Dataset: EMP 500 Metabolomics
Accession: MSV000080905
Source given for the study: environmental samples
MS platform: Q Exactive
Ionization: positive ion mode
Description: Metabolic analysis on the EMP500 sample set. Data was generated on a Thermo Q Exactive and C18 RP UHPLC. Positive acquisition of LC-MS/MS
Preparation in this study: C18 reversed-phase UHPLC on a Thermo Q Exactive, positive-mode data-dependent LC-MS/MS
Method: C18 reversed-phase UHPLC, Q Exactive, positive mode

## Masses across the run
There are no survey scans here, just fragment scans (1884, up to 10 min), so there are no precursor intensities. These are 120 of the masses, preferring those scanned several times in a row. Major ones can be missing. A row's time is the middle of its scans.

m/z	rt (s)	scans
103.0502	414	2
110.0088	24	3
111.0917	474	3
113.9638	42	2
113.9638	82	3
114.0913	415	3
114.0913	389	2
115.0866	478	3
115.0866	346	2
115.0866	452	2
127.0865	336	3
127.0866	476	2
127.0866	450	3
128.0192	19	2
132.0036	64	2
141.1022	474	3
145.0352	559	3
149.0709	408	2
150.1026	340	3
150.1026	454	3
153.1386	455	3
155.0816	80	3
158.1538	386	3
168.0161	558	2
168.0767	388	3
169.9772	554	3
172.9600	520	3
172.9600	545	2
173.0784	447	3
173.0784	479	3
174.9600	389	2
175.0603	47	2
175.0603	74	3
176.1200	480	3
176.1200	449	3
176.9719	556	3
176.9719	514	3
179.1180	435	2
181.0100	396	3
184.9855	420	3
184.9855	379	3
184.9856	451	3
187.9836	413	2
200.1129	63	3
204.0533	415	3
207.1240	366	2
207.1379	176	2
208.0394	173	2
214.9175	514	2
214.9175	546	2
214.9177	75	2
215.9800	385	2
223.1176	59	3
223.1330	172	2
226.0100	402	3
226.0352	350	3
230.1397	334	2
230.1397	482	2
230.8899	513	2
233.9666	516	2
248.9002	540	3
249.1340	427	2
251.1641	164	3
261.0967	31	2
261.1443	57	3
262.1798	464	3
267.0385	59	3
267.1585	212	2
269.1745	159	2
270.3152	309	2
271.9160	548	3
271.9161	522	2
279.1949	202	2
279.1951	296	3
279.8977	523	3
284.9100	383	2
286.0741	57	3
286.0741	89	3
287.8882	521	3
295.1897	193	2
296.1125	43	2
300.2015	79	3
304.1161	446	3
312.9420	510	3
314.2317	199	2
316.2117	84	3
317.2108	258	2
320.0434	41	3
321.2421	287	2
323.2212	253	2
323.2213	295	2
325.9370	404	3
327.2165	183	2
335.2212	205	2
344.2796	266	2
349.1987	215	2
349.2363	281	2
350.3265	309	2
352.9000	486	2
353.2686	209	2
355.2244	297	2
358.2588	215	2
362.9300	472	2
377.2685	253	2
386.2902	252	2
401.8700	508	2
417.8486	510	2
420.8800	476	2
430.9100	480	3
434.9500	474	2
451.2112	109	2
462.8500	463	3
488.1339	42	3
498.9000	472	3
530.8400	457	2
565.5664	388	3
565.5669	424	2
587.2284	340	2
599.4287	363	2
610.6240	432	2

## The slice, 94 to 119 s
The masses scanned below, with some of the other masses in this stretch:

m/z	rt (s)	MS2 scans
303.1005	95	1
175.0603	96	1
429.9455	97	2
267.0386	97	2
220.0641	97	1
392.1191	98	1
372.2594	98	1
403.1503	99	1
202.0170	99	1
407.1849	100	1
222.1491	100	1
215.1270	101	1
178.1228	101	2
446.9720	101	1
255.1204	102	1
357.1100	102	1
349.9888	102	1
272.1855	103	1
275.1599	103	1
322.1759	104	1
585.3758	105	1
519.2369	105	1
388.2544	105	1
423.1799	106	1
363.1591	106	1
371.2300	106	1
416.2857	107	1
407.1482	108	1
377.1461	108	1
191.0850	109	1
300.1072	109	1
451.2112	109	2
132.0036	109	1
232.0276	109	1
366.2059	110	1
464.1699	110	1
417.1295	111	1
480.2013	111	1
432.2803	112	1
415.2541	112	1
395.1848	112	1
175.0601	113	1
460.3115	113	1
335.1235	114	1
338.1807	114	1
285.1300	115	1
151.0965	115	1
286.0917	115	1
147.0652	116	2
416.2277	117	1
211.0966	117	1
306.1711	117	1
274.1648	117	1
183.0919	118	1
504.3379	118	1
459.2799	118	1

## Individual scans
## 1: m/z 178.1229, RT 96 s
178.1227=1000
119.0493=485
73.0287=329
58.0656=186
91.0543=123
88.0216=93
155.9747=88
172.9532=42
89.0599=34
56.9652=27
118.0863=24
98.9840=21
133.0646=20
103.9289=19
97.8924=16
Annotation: Ion formula C11H16NO+; adduct and structure open.
Ranked candidates for C11H16NO [M]+:
  0.40 trimethyl(phenacyl)azanium, C[N+](C)(C)CC(=O)c1ccccc1
  0.14 (2-formylphenyl)methyl-trimethylazanium, C[N+](C)(C)Cc1ccccc1C=O
  0.10 (3-formylphenyl)methyl-trimethylazanium, C[N+](C)(C)Cc1cccc(C=O)c1
  0.03 (4-formylphenyl)methyl-trimethylazanium, C[N+](C)(C)Cc1ccc(C=O)cc1
  0.33 something else
Annotated peaks:
  m/z 178.1227 precursor
  m/z 133.0646 C9H9O+
  m/z 119.0493 C8H7O+
  m/z 91.0543 C7H7+
  m/z 58.0656 C3H8N+

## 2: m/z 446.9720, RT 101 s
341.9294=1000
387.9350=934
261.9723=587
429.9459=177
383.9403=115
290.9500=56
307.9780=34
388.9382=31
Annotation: Likely inorganic or metal-containing ion.

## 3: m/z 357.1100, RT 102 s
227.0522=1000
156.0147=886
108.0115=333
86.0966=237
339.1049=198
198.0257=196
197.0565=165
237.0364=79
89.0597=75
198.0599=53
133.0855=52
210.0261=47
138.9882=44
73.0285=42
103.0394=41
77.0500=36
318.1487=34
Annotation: By mass alone: 89.0597 C4H9O2+, 86.0966 C5H12N+. Possible markers: 86.0966 (leucine or isoleucine immonium).

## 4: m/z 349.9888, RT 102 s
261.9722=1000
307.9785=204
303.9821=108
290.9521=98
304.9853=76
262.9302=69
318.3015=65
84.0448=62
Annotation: Likely inorganic or metal-containing ion.

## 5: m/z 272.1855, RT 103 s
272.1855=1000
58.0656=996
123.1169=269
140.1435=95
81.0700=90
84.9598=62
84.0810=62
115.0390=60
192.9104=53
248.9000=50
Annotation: Likely formula C14H25NO4 ([M+H]+, ion C14H26NO4+).
Ranked candidates for C14H25NO4 [M+H]+:
  0.25 COC(=O)CCC(=O)OC1CC(C)(C)NC(C)(C)C1
  0.23 CC1(C)CC(OC(=O)CCCC(=O)O)CC(C)(C)N1
  0.04 CC(CC(=O)OC1CC(C)(C)NC(C)(C)C1)C(=O)O
  0.48 something else
Annotated peaks:
  m/z 272.1855 precursor
  m/z 140.1435 C9H18N+
  m/z 123.1169 C9H15+
  m/z 115.0390 C5H7O3+
  m/z 84.0810 C5H10N+
  m/z 81.0700 C6H9+
  m/z 58.0656 C3H8N+

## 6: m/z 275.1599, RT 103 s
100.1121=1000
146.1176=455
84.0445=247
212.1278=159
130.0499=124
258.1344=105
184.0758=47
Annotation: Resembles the [M+H]+ spectrum of gamma-Glutamylleucine (CC(C)CC(N=C(O)CCC(N)C(=O)O)C(=O)O, m/z 261.1445); the precursor differs by +CH2. Ion C12H23N2O5+, neutral C12H22N2O5. Suggests one more CH2 (methylated form or homolog).
Annotated peaks:
  m/z 258.1344 C12H20NO5+
  m/z 212.1278 C11H18NO3+
  m/z 146.1176 C7H16NO2+
  m/z 130.0499 C5H8NO3+
  m/z 100.1121 C6H14N+
  m/z 84.0445 C4H6NO+

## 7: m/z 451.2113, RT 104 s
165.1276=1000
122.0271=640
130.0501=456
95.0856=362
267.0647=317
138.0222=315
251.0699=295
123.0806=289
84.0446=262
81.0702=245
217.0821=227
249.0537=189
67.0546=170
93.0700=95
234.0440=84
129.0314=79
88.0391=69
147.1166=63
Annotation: Ranked ion formulas (unconfirmed): C19H35N2O8S+, score 0.27. By mass alone: 147.1166 C11H15+, 130.0501 C5H8NO3+, 95.0856 C7H11+, 93.0700 C7H9+, 88.0391 C3H6NO2+, 84.0446 C4H6NO+, 81.0702 C6H9+, 67.0546 C5H7+. Possible markers: 84.0446 (glutamate or glutamine fragment).

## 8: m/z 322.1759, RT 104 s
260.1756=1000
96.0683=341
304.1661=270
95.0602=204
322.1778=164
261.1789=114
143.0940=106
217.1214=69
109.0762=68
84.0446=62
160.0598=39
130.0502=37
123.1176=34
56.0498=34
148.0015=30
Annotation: Tentative composition C16H24N3O4+.
Annotated peaks:
  m/z 322.1778 precursor
  m/z 304.1661 C16H22N3O3+
  m/z 260.1756 C15H22N3O+
  m/z 109.0762 C6H9N2+
  m/z 95.0602 C5H7N2+
  m/z 84.0446 C4H6NO+

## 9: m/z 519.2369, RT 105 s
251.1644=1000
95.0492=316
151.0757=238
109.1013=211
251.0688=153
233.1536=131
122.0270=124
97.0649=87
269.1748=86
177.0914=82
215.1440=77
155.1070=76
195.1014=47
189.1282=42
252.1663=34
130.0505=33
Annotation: Ranked ion formulas (unconfirmed): C23H39N2O9S+, score 0.10. By mass alone: 155.1070 C9H15O2+, 109.1013 C8H13+.

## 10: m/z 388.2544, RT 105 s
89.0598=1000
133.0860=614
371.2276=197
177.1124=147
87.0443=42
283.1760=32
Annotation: Octaethylene glycol, OCCOCCOCCOCCOCCOCCOCCOCCO; C16H34O9, [M+NH4]+. No standard was run. Class: Organooxygen compounds.
Ranked candidates for C16H34O9 [M+NH4]+:
  0.91 Octaethylene glycol, OCCOCCOCCOCCOCCOCCOCCOCCO
  0.09 something else
Annotated peaks:
  m/z 371.2276 C16H35O9+
  m/z 177.1124 C8H17O4+ from *CCOCCOCCOCCO
  m/z 133.0860 C6H13O3+ from *CCOCCOCCO
  m/z 89.0598 C4H9O2+ from *CCOCCO
  m/z 87.0443 C4H7O2+

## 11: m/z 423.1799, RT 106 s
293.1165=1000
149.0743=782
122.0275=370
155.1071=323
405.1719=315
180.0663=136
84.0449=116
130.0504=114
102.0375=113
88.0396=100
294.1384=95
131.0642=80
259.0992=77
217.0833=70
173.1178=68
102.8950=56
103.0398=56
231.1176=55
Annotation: Ranked ion formulas (unconfirmed): C17H31N2O8S+, score 0.29. By mass alone: 173.1178 C9H17O3+, 155.1071 C9H15O2+, 130.0504 C5H8NO3+, 103.0398 C4H7O3+, 88.0396 C3H6NO2+, 84.0449 C4H6NO+.

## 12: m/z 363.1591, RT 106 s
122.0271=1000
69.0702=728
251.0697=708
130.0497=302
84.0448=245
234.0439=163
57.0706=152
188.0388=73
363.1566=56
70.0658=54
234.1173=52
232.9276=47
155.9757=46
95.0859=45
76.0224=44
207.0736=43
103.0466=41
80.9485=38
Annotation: Ranked ion formulas (unconfirmed): C15H27N2O6S+, score 0.10. By mass alone: 130.0497 C5H8NO3+, 84.0448 C4H6NO+, 70.0658 C4H8N+, 69.0702 C5H9+, 57.0706 C4H9+. Possible markers: 84.0448 (glutamate or glutamine fragment).

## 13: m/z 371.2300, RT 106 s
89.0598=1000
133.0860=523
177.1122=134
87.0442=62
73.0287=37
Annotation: Elutes with scan 10, and together they fit one molecule, C16H34O9, as [M+NH4]+ there and [M+H]+ here. [M+H]+ of C16H34O9, probably Octaethylene glycol, OCCOCCOCCOCCOCCOCCOCCOCCO.
Ranked candidates for C16H34O9 [M+H]+:
  0.72 Octaethylene glycol, OCCOCCOCCOCCOCCOCCOCCOCCO
  0.28 something else
Annotated peaks:
  m/z 177.1122 C8H17O4+ from *CCOCCOCCOCCO
  m/z 133.0860 C6H13O3+ from *CCOCCOCCO
  m/z 89.0598 C4H9O2+ from *CCOCCO
  m/z 87.0442 C4H7O2+

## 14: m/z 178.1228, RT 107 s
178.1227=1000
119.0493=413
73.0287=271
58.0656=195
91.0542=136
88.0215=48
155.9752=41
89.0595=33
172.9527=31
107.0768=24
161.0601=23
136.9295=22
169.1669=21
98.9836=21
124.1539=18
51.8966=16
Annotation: Ion formula C11H16NO+; adduct and structure open.
Ranked candidates for C11H16NO [M]+:
  0.40 trimethyl(phenacyl)azanium, C[N+](C)(C)CC(=O)c1ccccc1
  0.14 (2-formylphenyl)methyl-trimethylazanium, C[N+](C)(C)Cc1ccccc1C=O
  0.10 (3-formylphenyl)methyl-trimethylazanium, C[N+](C)(C)Cc1cccc(C=O)c1
  0.03 (4-formylphenyl)methyl-trimethylazanium, C[N+](C)(C)Cc1ccc(C=O)cc1
  0.33 something else
Annotated peaks:
  m/z 178.1227 precursor
  m/z 119.0493 C8H7O+
  m/z 91.0542 C7H7+
  m/z 58.0656 C3H8N+

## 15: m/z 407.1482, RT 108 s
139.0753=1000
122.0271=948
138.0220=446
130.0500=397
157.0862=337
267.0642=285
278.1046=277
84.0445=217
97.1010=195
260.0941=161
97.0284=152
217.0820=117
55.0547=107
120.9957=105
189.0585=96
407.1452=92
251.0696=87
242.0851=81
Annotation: Ranked ion formulas (unconfirmed): C16H27N2O8S+, score 0.53. The first would be C16H26N2O8S as [M+H]+. Under C16H27N2O8S+: peaks explained: 278.1046 C11H20NO5S+, 267.0642 C8H15N2O6S+, 260.0941 C11H18NO4S+, 251.0696 C8H15N2O5S+, 242.0851 C11H16NO3S+, 217.0820 C8H13N2O5+, 189.0585 C8H13O3S+, 157.0862 C8H13O3+, 139.0753 C8H11O2+, 138.0220 C3H8NO3S+, 130.0500 C5H8NO3+, 122.0271 C3H8NO2S+, 120.9957 C3H5O3S+, 97.1010 C7H13+, 97.0284 C5H5O2+, 84.0445 C4H6NO+, 55.0547 C4H7+. Precursor loses C5H7NO3 to 278.1046.

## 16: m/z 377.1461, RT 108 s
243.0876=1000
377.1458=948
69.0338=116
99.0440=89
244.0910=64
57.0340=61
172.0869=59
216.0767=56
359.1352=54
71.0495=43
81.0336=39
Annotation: Level 2: Riboflavin | C17H20N4O6 | [M+H]+ | c1(O)nc(=O)nc2n(CC(O)C(O)C(O)CO)c3cc(C)c(C)cc3nc1-2.
Annotated peaks:
  m/z 377.1458 precursor
  m/z 359.1352 C17H19N4O5+
  m/z 216.0767 C11H10N3O2+
  m/z 172.0869 C10H10N3+
  m/z 99.0440 C5H7O2+
  m/z 81.0336 C5H5O+
  m/z 71.0495 C4H7O+
  m/z 69.0338 C4H5O+
  m/z 57.0340 C3H5O+

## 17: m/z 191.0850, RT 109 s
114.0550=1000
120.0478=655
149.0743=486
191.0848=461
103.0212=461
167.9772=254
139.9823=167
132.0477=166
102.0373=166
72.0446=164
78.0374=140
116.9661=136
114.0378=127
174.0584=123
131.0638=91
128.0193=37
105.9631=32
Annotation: Ion formula C7H15N2O2S+; adduct and structure open.
Annotated peaks:
  m/z 191.0848 precursor
  m/z 174.0584 C7H12NO2S+
  m/z 149.0743 C5H13N2OS+
  m/z 132.0477 C5H10NOS+
  m/z 131.0638 C5H11N2S+
  m/z 120.0478 C4H10NOS+
  m/z 114.0550 C5H8NO2+
  m/z 114.0378 C5H8NS+
  m/z 103.0212 C4H7OS+
  m/z 102.0373 C4H8NS+
  m/z 78.0374 C2H8NS+
  m/z 72.0446 C3H6NO+

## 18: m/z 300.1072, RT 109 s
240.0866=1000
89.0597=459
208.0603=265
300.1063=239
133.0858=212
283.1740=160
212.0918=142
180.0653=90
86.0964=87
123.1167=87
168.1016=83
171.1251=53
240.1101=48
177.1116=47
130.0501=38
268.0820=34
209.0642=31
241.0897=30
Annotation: Tentative composition C13H18NO7+.
Annotated peaks:
  m/z 300.1063 precursor
  m/z 240.0866 C11H14NO5+
  m/z 212.0918 C10H14NO4+
  m/z 208.0603 C10H10NO4+
  m/z 180.0653 C9H10NO3+
  m/z 168.1016 C9H14NO2+
  m/z 133.0858 C6H13O3+
  m/z 123.1167 C9H15+
  m/z 89.0597 C4H9O2+
  m/z 86.0964 C5H12N+

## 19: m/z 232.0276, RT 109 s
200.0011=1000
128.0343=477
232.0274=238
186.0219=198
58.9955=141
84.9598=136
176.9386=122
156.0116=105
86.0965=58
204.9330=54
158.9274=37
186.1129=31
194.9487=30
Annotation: Ion formula C8H10NO5S+; adduct and structure open.
Annotated peaks:
  m/z 232.0274 precursor
  m/z 200.0011 C7H6NO4S+
  m/z 186.0219 C7H8NO3S+
  m/z 156.0116 C6H6NO2S+
  m/z 128.0343 C5H6NO3+
  m/z 58.9955 C2H3S+

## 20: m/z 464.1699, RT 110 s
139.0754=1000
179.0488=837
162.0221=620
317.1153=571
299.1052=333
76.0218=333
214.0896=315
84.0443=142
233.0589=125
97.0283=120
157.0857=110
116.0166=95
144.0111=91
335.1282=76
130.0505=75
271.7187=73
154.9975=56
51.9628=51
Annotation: Likely formula C18H29N3O9S ([M+H]+, ion C18H30N3O9S+).
Annotated peaks:
  m/z 335.1282 C13H23N2O6S+
  m/z 317.1153 C13H21N2O5S+
  m/z 299.1052 C13H19N2O4S+
  m/z 214.0896 C10H16NO2S+
  m/z 162.0221 C5H8NO3S+
  m/z 157.0857 C8H13O3+
  m/z 144.0111 C5H6NO2S+
  m/z 139.0754 C8H11O2+
  m/z 130.0505 C5H8NO3+
  m/z 116.0166 C4H6NOS+
  m/z 97.0283 C5H5O2+
  m/z 84.0443 C4H6NO+
  m/z 76.0218 C2H6NS+

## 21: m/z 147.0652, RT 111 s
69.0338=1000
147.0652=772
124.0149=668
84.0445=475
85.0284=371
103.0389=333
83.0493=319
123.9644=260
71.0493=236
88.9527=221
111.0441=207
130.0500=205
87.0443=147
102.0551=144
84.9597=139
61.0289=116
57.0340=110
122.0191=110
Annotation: Ion formula C6H11O4+; adduct and structure open. Possibly formed in the source.
Annotated peaks:
  m/z 147.0652 precursor
  m/z 111.0441 C6H7O2+
  m/z 103.0389 C4H7O3+
  m/z 87.0443 C4H7O2+
  m/z 85.0284 C4H5O2+
  m/z 83.0493 C5H7O+
  m/z 71.0493 C4H7O+
  m/z 69.0338 C4H5O+
  m/z 61.0289 C2H5O2+
  m/z 57.0340 C3H5O+

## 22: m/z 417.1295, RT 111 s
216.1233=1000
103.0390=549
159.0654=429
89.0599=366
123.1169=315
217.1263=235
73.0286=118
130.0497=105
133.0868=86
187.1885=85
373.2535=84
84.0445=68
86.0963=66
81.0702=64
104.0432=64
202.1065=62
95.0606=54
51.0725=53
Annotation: Ranked ion formulas (unconfirmed): C20H21N2O8+, score 0.67. The first would be C20H20N2O8 as [M+H]+. Under C20H21N2O8+: assigned product ions: 159.0654 C7H11O4+, 133.0868 C6H13O3+, 130.0497 C5H8NO3+, 123.1169 C9H15+, 103.0390 C4H7O3+, 95.0606 C5H7N2+, 89.0599 C4H9O2+, 86.0963 C5H12N+, 84.0445 C4H6NO+, 81.0702 C6H9+, 73.0286 C3H5O2+.

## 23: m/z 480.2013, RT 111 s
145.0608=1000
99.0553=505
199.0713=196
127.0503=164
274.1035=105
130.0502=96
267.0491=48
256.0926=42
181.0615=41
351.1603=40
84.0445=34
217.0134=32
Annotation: By mass alone: 145.0608 C5H9N2O3+, 130.0502 C5H8NO3+, 127.0503 C5H7N2O2+, 99.0553 C4H7N2O+.

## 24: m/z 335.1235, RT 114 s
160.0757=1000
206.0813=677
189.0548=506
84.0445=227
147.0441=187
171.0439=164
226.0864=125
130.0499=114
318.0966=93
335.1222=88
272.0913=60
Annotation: Likely formula C16H18N2O6 ([M+H]+, ion C16H19N2O6+). Class: Carboxylic acids and derivatives.
Annotated peaks:
  m/z 335.1222 precursor
  m/z 318.0966 C16H16NO6+
  m/z 272.0913 C15H14NO4+
  m/z 226.0864 C14H12NO2+
  m/z 206.0813 C11H12NO3+
  m/z 189.0548 C11H9O3+
  m/z 171.0439 C11H7O2+
  m/z 160.0757 C10H10NO+
  m/z 147.0441 C9H7O2+
  m/z 130.0499 C5H8NO3+
  m/z 84.0445 C4H6NO+

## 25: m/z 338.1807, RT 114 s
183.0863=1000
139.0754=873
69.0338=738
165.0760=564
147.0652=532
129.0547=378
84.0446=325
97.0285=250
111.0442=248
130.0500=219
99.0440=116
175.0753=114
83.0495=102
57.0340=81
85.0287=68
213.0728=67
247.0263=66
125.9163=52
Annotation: Tentative composition C14H28NO8+.
Annotated peaks:
  m/z 183.0863 C6H15O6+
  m/z 175.0753 C11H11O2+
  m/z 165.0760 C6H13O5+
  m/z 147.0652 C6H11O4+
  m/z 139.0754 C8H11O2+
  m/z 130.0500 C5H8NO3+
  m/z 129.0547 C6H9O3+
  m/z 111.0442 C6H7O2+
  m/z 99.0440 C5H7O2+
  m/z 97.0285 C5H5O2+
  m/z 85.0287 C4H5O2+
  m/z 84.0446 C4H6NO+
  m/z 83.0495 C5H7O+
  m/z 69.0338 C4H5O+
  m/z 57.0340 C3H5O+

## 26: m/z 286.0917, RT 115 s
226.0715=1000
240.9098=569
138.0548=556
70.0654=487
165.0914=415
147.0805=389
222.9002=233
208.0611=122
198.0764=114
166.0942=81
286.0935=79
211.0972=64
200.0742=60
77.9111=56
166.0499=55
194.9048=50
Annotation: Precursor loses C2H4O2 to 226.0715. By mass alone: 70.0654 C4H8N+. Possible markers: 70.0654 (proline immonium).

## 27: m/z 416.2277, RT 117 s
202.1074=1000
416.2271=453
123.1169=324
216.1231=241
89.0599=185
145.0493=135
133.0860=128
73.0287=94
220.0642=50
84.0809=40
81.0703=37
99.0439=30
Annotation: Likely formula C20H33NO8 ([M+H]+, ion C20H34NO8+).
Ranked candidates for C20H33NO8 [M+H]+:
  0.21 COC(=O)CCC(=O)OC1CC(C)(C)N(CCOC(=O)CCC(=O)O)C(C)(C)C1 (in silico)
  0.79 something else
Annotated peaks:
  m/z 416.2271 precursor
  m/z 216.1231 C10H18NO4+
  m/z 202.1074 C9H16NO4+
  m/z 145.0493 C6H9O4+
  m/z 133.0860 C6H13O3+
  m/z 123.1169 C9H15+
  m/z 89.0599 C4H9O2+
  m/z 84.0809 C5H10N+
  m/z 73.0287 C3H5O2+

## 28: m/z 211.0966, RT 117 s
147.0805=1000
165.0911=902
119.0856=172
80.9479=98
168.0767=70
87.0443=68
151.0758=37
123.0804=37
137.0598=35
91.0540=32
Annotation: Likely formula C11H14O4 ([M+H]+, ion C11H15O4+).
Annotated peaks:
  m/z 165.0911 C10H13O2+
  m/z 147.0805 C10H11O+
  m/z 119.0856 C9H11+
  m/z 87.0443 C4H7O2+

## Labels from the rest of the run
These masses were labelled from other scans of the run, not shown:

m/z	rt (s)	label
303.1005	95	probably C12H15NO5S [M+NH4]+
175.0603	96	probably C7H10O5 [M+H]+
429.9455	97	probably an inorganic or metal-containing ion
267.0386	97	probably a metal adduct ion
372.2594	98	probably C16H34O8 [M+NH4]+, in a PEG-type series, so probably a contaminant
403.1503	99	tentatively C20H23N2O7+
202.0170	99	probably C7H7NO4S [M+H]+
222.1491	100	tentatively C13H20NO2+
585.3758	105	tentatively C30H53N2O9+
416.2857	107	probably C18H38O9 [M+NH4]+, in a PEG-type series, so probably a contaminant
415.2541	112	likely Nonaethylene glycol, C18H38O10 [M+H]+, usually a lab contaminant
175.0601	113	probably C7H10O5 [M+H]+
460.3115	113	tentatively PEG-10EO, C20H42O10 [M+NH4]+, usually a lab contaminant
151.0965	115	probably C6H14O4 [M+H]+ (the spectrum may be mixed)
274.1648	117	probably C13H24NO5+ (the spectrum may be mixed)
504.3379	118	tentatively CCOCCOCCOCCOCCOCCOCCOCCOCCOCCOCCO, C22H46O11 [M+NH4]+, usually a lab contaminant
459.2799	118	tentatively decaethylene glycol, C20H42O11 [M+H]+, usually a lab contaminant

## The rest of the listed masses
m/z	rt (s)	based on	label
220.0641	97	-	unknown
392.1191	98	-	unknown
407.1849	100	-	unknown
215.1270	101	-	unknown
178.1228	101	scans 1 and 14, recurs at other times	C11H16NO+ (perhaps background, or a peak's tail)
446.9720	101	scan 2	probably an inorganic or metal-containing ion
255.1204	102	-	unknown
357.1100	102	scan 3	unknown
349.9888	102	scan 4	probably an inorganic or metal-containing ion
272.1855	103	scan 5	probably C14H25NO4 [M+H]+
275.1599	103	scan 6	probably C12H22N2O5 [M+H]+
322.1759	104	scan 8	tentatively C16H24N3O4+
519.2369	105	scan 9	unknown
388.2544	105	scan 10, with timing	probably [M+NH4]+ of the molecule that gives 371.2300 (likely Octaethylene glycol), usually a lab contaminant
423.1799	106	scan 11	unknown
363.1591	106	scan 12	unknown
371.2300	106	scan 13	likely Octaethylene glycol, C16H34O9 [M+H]+, usually a lab contaminant
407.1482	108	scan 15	unknown
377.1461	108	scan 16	putatively Riboflavin, C17H20N4O6 [M+H]+
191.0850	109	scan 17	C7H15N2O2S+
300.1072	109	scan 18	tentatively C13H18NO7+
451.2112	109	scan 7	unknown
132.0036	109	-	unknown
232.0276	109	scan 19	C8H10NO5S+
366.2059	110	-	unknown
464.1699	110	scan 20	probably C18H29N3O9S [M+H]+
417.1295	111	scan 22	unknown
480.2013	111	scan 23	unknown
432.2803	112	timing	probably [M+NH4]+ of the molecule that gives 415.2541 (likely Nonaethylene glycol), usually a lab contaminant
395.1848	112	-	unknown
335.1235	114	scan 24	probably C16H18N2O6 [M+H]+
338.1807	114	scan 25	tentatively C14H28NO8+
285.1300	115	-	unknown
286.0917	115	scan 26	unknown
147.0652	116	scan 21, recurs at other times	C6H11O4+ (perhaps background, or a peak's tail)
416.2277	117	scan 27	probably C20H33NO8 [M+H]+
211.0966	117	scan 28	probably C11H14O4 [M+H]+
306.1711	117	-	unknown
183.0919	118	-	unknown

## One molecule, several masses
- At 106 s, 2 masses probably come from one molecule, likely Octaethylene glycol (C16H34O9), usually a lab contaminant: 371.2300 [M+H]+ and 388.2544 [M+NH4]+.
- At 112 s, 2 masses probably come from one molecule, likely Nonaethylene glycol (C18H38O10), usually a lab contaminant: 415.2541 [M+H]+ and 432.2803 [M+NH4]+.